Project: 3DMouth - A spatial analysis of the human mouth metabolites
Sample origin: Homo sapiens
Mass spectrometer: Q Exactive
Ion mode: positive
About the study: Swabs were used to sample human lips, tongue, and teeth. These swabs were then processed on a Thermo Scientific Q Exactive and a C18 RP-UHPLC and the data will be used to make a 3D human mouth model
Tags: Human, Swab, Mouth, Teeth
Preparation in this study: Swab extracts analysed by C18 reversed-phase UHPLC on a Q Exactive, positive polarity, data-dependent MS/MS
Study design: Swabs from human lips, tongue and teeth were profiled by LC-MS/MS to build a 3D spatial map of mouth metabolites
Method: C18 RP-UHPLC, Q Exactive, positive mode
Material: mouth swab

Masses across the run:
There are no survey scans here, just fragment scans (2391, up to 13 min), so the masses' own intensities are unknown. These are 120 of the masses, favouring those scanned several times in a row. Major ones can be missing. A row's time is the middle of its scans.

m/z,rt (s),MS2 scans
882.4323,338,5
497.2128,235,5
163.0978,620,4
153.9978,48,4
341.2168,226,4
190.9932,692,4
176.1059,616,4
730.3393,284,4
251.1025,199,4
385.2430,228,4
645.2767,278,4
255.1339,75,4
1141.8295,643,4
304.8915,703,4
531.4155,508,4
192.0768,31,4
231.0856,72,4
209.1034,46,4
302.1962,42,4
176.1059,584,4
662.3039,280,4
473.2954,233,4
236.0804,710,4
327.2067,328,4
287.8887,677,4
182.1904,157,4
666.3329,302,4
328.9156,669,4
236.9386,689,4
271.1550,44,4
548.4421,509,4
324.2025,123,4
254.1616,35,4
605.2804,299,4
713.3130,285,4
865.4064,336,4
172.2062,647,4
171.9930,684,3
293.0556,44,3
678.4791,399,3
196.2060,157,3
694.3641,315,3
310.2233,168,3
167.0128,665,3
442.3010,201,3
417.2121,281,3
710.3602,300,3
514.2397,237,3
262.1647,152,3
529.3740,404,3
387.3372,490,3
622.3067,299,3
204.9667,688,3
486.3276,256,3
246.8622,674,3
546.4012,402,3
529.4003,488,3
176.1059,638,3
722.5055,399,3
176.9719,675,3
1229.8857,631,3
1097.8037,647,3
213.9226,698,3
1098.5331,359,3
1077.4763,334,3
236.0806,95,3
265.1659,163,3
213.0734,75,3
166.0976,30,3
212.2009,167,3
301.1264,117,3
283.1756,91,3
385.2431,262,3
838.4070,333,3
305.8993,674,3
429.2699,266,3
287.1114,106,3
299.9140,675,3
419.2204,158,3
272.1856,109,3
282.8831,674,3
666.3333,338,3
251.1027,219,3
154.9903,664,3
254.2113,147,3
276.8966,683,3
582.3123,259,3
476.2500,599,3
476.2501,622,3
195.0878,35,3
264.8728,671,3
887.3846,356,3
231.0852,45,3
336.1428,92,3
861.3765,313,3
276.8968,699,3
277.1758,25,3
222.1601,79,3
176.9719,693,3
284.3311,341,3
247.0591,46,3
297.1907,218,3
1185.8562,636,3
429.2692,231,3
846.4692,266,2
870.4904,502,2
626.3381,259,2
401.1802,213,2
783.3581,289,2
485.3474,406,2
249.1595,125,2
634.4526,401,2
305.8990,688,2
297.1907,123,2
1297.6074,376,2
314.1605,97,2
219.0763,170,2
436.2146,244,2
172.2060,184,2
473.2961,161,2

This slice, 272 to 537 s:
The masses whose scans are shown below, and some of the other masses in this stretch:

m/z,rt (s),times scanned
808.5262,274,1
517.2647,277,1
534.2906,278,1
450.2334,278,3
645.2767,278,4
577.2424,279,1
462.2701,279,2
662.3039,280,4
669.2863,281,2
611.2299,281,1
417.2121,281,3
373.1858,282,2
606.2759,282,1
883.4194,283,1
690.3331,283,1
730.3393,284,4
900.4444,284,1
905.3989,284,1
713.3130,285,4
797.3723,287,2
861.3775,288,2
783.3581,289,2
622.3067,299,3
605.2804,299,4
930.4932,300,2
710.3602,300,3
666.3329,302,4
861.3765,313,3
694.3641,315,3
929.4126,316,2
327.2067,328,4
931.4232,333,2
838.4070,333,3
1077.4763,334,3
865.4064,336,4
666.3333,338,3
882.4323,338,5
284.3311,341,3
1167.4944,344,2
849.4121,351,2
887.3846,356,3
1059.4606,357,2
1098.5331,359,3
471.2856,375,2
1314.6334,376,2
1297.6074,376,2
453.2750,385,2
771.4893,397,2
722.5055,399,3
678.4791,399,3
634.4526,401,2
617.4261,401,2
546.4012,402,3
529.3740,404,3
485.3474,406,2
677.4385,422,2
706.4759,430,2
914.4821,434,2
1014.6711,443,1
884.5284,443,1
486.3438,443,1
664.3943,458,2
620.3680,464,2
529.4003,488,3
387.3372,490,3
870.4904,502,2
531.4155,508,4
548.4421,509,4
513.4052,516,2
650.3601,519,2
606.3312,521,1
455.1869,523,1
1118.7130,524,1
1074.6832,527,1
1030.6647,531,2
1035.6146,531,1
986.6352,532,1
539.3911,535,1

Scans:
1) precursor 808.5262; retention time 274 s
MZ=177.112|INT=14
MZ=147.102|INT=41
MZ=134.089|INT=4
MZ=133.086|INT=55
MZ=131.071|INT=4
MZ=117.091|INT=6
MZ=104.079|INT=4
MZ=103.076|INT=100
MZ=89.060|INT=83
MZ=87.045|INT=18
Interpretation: Small ions: 89.060 C4H9O2+, 87.045 C4H7O2+. Often a marker: 89.060 (polyethylene glycol unit); isomers are possible.

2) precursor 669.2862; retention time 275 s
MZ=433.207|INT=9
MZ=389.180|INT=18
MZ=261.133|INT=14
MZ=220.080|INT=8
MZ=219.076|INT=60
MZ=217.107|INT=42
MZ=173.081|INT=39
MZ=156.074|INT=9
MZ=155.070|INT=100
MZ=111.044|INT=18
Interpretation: Unassigned.

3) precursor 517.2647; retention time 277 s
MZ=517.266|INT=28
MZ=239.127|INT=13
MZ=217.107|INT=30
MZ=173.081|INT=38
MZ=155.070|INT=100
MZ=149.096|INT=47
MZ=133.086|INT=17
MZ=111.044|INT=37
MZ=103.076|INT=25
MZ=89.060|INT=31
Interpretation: Candidate ion formulas, none certain: C26H37N4O7+, score 0.09. Small ions: 89.060 C4H9O2+. Often a marker: 89.060 (polyethylene glycol unit); isomers are possible.

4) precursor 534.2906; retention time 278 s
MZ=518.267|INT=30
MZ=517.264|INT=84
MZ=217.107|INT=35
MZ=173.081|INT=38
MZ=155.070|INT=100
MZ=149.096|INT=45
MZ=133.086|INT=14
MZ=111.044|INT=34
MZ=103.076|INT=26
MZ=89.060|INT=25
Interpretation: Candidate ion formulas, none certain: C25H44NO11+, score 0.60. If C25H44NO11+: assigned ions: 517.264 C25H41O11+, 149.096 C10H13O+, 133.086 C6H13O3+, 111.044 C6H7O2+, 103.076 C5H11O2+, 89.060 C4H9O2+. Mass differences fit NH3 to 517.264.

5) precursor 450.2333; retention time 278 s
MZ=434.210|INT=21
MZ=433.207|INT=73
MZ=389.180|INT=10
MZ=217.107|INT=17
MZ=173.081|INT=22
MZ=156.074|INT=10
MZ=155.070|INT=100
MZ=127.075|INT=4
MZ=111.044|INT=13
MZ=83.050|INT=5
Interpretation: Likely 1,4,7,14,17,20-hexaoxacyclohexacosane-8,13,21,26-tetrone, O=C1CCCCC(=O)OCCOCCOC(=O)CCCCC(=O)OCCOCCO1 (C20H32O10, [M+NH4]+). Likely class: Carboxylic acids and derivatives.
Assigned peaks: 433.207: C20H33O10+ (NH3 lost); 389.180: C18H29O9+ (C2H7NO lost); 111.044: C6H7O2+; 83.050: C5H7O+
Ranked candidates for C20H32O10 [M+NH4]+: 1,4,7,14,17,20-hexaoxacyclohexacosane-8,13,21,26-tetrone, O=C1CCCCC(=O)OCCOCCOC(=O)CCCCC(=O)OCCOCCO1: 74%; something else: 26%

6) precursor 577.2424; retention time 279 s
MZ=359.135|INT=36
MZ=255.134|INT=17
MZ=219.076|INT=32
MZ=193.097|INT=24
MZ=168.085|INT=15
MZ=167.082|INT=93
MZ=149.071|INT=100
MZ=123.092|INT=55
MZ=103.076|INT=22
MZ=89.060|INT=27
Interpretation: Small ions: 89.060 C4H9O2+. Often a marker: 89.060 (polyethylene glycol unit); isomers are possible.

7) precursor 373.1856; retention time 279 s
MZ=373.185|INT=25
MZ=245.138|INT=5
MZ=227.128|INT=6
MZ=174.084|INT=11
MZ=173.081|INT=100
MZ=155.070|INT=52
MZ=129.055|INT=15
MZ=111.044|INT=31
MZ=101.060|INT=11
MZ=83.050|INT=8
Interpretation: C18H29O8+; most likely C18H28O8 as [M+H]+. No structure assigned.
Assigned peaks: 373.185: C18H29O8+ (precursor); 245.138: C12H21O5+; 227.128: C12H19O4+; 129.055: C6H9O3+; 111.044: C6H7O2+; 101.060: C5H9O2+; 83.050: C5H7O+
Ranked candidates for C18H28O8 [M+H]+: O=C1CCCCC(=O)OCCOC(=O)CCCCC(=O)OCCCCO1 (in silico): 12%; O=C1CCCCC(=O)OCCCCOC(=O)CCC(=O)OCCCCO1 (in silico): 3%; something else: 85%

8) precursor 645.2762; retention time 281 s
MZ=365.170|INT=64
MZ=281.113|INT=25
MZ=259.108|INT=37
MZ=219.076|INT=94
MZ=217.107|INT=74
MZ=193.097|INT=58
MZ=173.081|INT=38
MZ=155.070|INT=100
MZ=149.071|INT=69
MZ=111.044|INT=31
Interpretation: No annotation.

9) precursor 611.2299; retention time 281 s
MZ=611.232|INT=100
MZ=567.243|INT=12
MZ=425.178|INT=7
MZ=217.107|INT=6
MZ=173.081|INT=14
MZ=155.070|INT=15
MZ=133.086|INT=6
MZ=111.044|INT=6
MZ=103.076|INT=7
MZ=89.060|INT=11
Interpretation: Candidate ion formulas, none certain: C24H39N2O16+, score 0.11. Mass differences fit CO2 to 567.243. Small ions: 89.060 C4H9O2+. Often a marker: 89.060 (polyethylene glycol unit); isomers are possible.

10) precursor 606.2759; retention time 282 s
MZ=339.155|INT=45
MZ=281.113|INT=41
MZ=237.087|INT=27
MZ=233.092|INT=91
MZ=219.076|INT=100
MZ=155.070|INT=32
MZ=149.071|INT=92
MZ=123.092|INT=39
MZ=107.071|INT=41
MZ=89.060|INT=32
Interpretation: Ion formula probably C28H40N5O10+.
Assigned peaks: 149.071: C8H9N2O+; 123.092: C7H11N2+; 107.071: C4H11O3+; 89.060: C4H9O2+

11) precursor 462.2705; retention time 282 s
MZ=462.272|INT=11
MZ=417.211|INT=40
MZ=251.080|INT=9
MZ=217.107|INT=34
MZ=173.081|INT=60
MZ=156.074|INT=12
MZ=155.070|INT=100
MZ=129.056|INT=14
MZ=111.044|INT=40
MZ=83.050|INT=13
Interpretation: Ion formula probably C22H40NO9+. This spectrum alone may not be enough to confirm it.
Assigned peaks: 462.272: C22H40NO9+ (precursor); 417.211: C20H33O9+ (C2H7N lost); 129.056: C6H9O3+; 111.044: C6H7O2+; 83.050: C5H7O+

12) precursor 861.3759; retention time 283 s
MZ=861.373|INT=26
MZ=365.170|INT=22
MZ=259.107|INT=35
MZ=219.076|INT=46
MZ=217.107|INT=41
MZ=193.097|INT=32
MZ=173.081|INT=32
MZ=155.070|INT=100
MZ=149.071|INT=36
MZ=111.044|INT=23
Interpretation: Unknown.

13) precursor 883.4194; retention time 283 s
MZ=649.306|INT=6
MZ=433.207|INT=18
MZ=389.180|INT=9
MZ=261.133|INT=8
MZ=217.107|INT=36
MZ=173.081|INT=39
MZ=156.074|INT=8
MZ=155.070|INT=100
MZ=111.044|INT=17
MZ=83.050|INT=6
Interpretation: Ion formula probably C40H67O21+.
Assigned peaks: 649.306: C30H49O15+; 261.133: C12H21O6+; 111.044: C6H7O2+; 83.050: C5H7O+

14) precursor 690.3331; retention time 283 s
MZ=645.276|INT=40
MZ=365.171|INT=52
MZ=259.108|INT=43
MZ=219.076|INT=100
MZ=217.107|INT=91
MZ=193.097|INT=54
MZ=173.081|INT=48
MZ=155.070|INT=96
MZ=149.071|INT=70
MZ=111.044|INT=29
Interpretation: Mass differences fit C2H7N to 645.276.

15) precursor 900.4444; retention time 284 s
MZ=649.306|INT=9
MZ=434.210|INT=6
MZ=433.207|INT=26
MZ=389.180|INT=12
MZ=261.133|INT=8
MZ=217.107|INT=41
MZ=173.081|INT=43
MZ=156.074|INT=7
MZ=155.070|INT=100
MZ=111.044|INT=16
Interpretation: Ion formula probably C40H70NO21+.
Assigned peaks: 649.306: C30H49O15+; 261.133: C12H21O6+; 111.044: C6H7O2+

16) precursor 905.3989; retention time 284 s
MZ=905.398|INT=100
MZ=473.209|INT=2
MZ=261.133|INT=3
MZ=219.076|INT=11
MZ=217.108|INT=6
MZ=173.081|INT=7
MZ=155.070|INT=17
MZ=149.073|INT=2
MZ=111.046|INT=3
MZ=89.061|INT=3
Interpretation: C40H66NaO21+; most likely C40H66O21 as [M+Na]+. No structure assigned. This ion alone may not settle the call.
Assigned peaks: 905.398: C40H66NaO21+ (precursor); 111.046: C6H7O2+; 89.061: C4H9O2+

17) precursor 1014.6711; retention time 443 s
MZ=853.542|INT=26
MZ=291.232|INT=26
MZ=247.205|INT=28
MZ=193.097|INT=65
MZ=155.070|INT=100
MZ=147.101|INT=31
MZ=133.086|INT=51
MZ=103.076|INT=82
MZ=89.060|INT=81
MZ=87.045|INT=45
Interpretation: Small ions: 89.060 C4H9O2+, 87.045 C4H7O2+. Often a marker: 89.060 (polyethylene glycol unit); isomers are possible.

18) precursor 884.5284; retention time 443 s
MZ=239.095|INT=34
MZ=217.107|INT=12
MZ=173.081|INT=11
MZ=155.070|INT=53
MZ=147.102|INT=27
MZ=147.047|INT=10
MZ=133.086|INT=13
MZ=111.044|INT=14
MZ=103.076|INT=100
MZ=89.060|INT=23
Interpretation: Small ions: 89.060 C4H9O2+. Often a marker: 89.060 (polyethylene glycol unit); isomers are possible.

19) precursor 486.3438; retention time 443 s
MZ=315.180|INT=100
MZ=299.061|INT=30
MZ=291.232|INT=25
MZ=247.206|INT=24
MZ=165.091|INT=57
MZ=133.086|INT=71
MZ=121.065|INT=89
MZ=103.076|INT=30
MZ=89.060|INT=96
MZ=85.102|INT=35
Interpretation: C26H48NO7+; most likely C26H44O7 as [M+NH4]+. No structure assigned.
Assigned peaks: 315.180: C16H27O6+; 291.232: C19H31O2+; 247.206: C17H27O+; 165.091: C10H13O2+; 121.065: C8H9O+; 103.076: C5H11O2+; 85.102: C6H13+

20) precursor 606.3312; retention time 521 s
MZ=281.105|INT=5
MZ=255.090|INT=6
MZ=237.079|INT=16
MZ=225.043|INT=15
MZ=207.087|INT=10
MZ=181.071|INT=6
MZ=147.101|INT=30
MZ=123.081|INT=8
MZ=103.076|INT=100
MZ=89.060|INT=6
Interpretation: Candidate ion formulas, none certain: C29H52NO10S+, score 0.16. Small ions: 89.060 C4H9O2+.

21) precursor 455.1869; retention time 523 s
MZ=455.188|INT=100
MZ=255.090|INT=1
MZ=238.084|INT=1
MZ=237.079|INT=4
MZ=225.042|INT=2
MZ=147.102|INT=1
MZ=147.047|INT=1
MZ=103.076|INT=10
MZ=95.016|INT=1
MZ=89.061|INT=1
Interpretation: [M+Na]+ of C20H32O10; best candidate, uncertain: 1,4,7,14,17,20-hexaoxacyclohexacosane-8,13,21,26-tetrone, O=C1CCCCC(=O)OCCOCCOC(=O)CCCCC(=O)OCCOCCO1. Likely class: Carboxylic acids and derivatives. This ion alone may not settle the call.
Assigned peaks: 455.188: C20H32NaO10+ (precursor); 255.090: C12H15O6+; 237.079: C12H13O5+; 225.042: C10H9O6+; 147.102: C7H15O3+; 103.076: C5H11O2+; 89.061: C4H9O2+

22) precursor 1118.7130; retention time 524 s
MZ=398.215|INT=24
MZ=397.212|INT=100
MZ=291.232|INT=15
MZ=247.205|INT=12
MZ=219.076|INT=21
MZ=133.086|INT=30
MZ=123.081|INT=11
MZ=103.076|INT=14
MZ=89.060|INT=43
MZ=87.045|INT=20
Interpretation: Small ions: 89.060 C4H9O2+, 87.045 C4H7O2+. Often a marker: 89.060 (polyethylene glycol unit); isomers are possible.

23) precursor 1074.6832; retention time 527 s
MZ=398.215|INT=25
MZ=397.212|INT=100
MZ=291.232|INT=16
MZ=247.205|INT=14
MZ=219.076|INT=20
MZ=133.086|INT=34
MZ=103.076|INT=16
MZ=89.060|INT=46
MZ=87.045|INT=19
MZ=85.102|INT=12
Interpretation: Small ions: 89.060 C4H9O2+, 87.045 C4H7O2+, 85.102 C6H13+. Often a marker: 89.060 (polyethylene glycol unit); isomers are possible.

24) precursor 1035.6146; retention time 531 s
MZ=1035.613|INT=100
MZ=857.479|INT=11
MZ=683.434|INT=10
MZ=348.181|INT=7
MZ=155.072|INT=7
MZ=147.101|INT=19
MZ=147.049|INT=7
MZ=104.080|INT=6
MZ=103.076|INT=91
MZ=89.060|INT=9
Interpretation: Small ions: 89.060 C4H9O2+.

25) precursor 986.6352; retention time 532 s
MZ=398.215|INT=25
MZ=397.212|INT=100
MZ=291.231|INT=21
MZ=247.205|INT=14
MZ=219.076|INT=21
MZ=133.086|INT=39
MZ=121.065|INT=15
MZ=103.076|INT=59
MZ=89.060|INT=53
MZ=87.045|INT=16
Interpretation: Small ions: 89.060 C4H9O2+, 87.045 C4H7O2+. Often a marker: 89.060 (polyethylene glycol unit); isomers are possible.

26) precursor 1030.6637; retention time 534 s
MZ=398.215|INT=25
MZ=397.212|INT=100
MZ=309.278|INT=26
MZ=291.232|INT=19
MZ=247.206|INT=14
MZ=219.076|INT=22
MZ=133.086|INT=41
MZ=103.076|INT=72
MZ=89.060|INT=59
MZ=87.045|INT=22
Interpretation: Small ions: 89.060 C4H9O2+, 87.045 C4H7O2+. Often a marker: 89.060 (polyethylene glycol unit); isomers are possible.

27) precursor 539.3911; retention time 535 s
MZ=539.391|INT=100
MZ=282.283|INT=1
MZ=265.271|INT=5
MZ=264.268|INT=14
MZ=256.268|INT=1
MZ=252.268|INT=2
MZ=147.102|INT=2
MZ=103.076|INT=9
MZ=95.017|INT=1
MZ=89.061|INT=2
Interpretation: Composition C29H56NaO7+; not identified further. This ion alone may not settle the call.

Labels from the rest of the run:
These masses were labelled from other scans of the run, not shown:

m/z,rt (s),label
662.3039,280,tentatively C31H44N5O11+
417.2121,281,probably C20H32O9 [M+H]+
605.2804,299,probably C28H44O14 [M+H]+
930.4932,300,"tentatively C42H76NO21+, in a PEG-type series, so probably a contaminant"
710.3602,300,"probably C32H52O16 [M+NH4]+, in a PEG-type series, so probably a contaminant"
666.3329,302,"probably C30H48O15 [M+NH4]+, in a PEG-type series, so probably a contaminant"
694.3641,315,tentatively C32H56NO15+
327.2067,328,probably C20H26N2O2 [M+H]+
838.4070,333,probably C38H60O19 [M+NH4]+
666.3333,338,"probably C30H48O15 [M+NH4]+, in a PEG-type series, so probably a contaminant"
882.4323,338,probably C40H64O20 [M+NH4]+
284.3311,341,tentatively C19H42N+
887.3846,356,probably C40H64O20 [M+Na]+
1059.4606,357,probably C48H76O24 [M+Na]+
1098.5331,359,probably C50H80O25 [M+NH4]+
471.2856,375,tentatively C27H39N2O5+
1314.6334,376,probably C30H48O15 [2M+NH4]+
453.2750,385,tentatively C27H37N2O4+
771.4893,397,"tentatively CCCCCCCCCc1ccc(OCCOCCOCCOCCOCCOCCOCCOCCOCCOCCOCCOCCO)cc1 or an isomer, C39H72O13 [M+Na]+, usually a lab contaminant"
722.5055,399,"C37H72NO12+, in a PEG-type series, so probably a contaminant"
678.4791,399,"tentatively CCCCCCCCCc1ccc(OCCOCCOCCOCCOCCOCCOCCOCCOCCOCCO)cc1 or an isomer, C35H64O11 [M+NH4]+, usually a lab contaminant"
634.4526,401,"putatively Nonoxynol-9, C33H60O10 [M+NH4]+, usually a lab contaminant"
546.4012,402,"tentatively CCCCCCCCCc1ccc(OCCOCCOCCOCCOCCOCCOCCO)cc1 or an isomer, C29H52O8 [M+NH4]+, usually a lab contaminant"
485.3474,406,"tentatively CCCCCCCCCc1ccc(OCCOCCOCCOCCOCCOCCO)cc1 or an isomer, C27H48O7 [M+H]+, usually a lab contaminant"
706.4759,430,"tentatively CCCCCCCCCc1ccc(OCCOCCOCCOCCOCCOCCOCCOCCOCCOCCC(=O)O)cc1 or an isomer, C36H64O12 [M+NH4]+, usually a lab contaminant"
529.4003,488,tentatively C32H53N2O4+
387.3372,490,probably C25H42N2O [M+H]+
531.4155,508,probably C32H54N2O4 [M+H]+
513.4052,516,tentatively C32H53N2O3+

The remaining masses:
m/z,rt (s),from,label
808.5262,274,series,"likely a PEG-type polymer or detergent, in a series with steps of C2H4O"
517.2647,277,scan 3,unknown
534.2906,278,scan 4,unknown
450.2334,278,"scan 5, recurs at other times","likely 1,4,7,14,17,20-hexaoxacyclohexacosane-8,13,21,26-tetrone, C20H32O10 [M+NH4]+, usually a lab contaminant (perhaps background, or a peak's tail)"
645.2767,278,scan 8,unknown
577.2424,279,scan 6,unknown
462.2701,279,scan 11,tentatively C22H40NO9+
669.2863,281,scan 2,unknown
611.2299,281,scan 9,unknown
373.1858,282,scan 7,probably C18H28O8 [M+H]+
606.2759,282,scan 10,tentatively C28H40N5O10+
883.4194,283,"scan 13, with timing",probably [M+H]+ of the molecule that gives 905.3989 (C40H66O21)
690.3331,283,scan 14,unknown
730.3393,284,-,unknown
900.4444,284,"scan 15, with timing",probably [M+NH4]+ of the molecule that gives 905.3989 (C40H66O21)
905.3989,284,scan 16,probably C40H66O21 [M+Na]+
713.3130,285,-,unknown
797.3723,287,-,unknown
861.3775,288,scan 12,unknown
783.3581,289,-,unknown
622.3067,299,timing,probably [M+NH4]+ of the molecule that gives 605.2804 (C28H44O14)
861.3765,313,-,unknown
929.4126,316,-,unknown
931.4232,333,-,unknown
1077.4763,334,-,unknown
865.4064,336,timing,probably [M+H]+ of the molecule that gives 882.4323 (C40H64O20)
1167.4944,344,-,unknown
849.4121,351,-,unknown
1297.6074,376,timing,probably [2M+H]+ of the molecule that gives 1314.6334 (C30H48O15)
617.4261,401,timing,"probably [M+H]+ of the molecule that gives 634.4526 (putatively Nonoxynol-9), usually a lab contaminant"
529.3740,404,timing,"probably [M+H]+ of the molecule that gives 546.4012 (tentatively CCCCCCCCCc1ccc(OCCOCCOCCOCCOCCOCCOCCO)cc1 or an isomer), usually a lab contaminant"
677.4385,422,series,"likely a PEG-type polymer or detergent, in a series with steps of C2H4O"
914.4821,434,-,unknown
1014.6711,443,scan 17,unknown
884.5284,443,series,"likely a PEG-type polymer or detergent, in a series with steps of C2H4O"
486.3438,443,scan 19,"probably C26H44O7 [M+NH4]+, in a PEG-type series, so probably a contaminant"
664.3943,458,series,"likely a PEG-type polymer or detergent, in a series with steps of C2H4O"
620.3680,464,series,"likely a PEG-type polymer or detergent, in a series with steps of C2H4O"
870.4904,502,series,"likely a PEG-type polymer or detergent, in a series with steps of C2H4O"
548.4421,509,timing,probably [M+NH4]+ of the molecule that gives 531.4155 (C32H54N2O4)
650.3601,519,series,"likely a PEG-type polymer or detergent, in a series with steps of C2H4O"
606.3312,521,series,"likely a PEG-type polymer or detergent, in a series with steps of C2H4O"
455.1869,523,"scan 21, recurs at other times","tentatively 1,4,7,14,17,20-hexaoxacyclohexacosane-8,13,21,26-tetrone, C20H32O10 [M+Na]+, usually a lab contaminant (perhaps background, or a peak's tail)"
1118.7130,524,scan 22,unknown
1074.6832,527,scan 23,unknown
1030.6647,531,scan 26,unknown
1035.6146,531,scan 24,unknown
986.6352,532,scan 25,unknown
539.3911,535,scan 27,probably C29H56NaO7+

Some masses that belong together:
- At 284 s, 3 masses probably come from one molecule, C40H66O21: 905.3989 [M+Na]+, 883.4194 [M+H]+ and 900.4444 [M+NH4]+.
- At 299 s, 2 masses probably come from one molecule, C28H44O14: 605.2804 [M+H]+ and 622.3067 [M+NH4]+.
- At 338 s, 2 masses probably come from one molecule, C40H64O20: 882.4323 [M+NH4]+ and 865.4064 [M+H]+.
- At 376 s, 2 masses probably come from one molecule, C30H48O15: 1314.6334 [2M+NH4]+ and 1297.6074 [2M+H]+.
- At 401 s, 2 masses probably come from one molecule, putatively Nonoxynol-9 (C33H60O10), usually a lab contaminant: 634.4526 [M+NH4]+ and 617.4261 [M+H]+.
- At 402 s, 2 masses probably come from one molecule, tentatively CCCCCCCCCc1ccc(OCCOCCOCCOCCOCCOCCOCCO)cc1 or an isomer (C29H52O8), usually a lab contaminant: 546.4012 [M+NH4]+ and 529.3740 [M+H]+.
- At 508 s, 2 masses probably come from one molecule, C32H54N2O4: 531.4155 [M+H]+ and 548.4421 [M+NH4]+.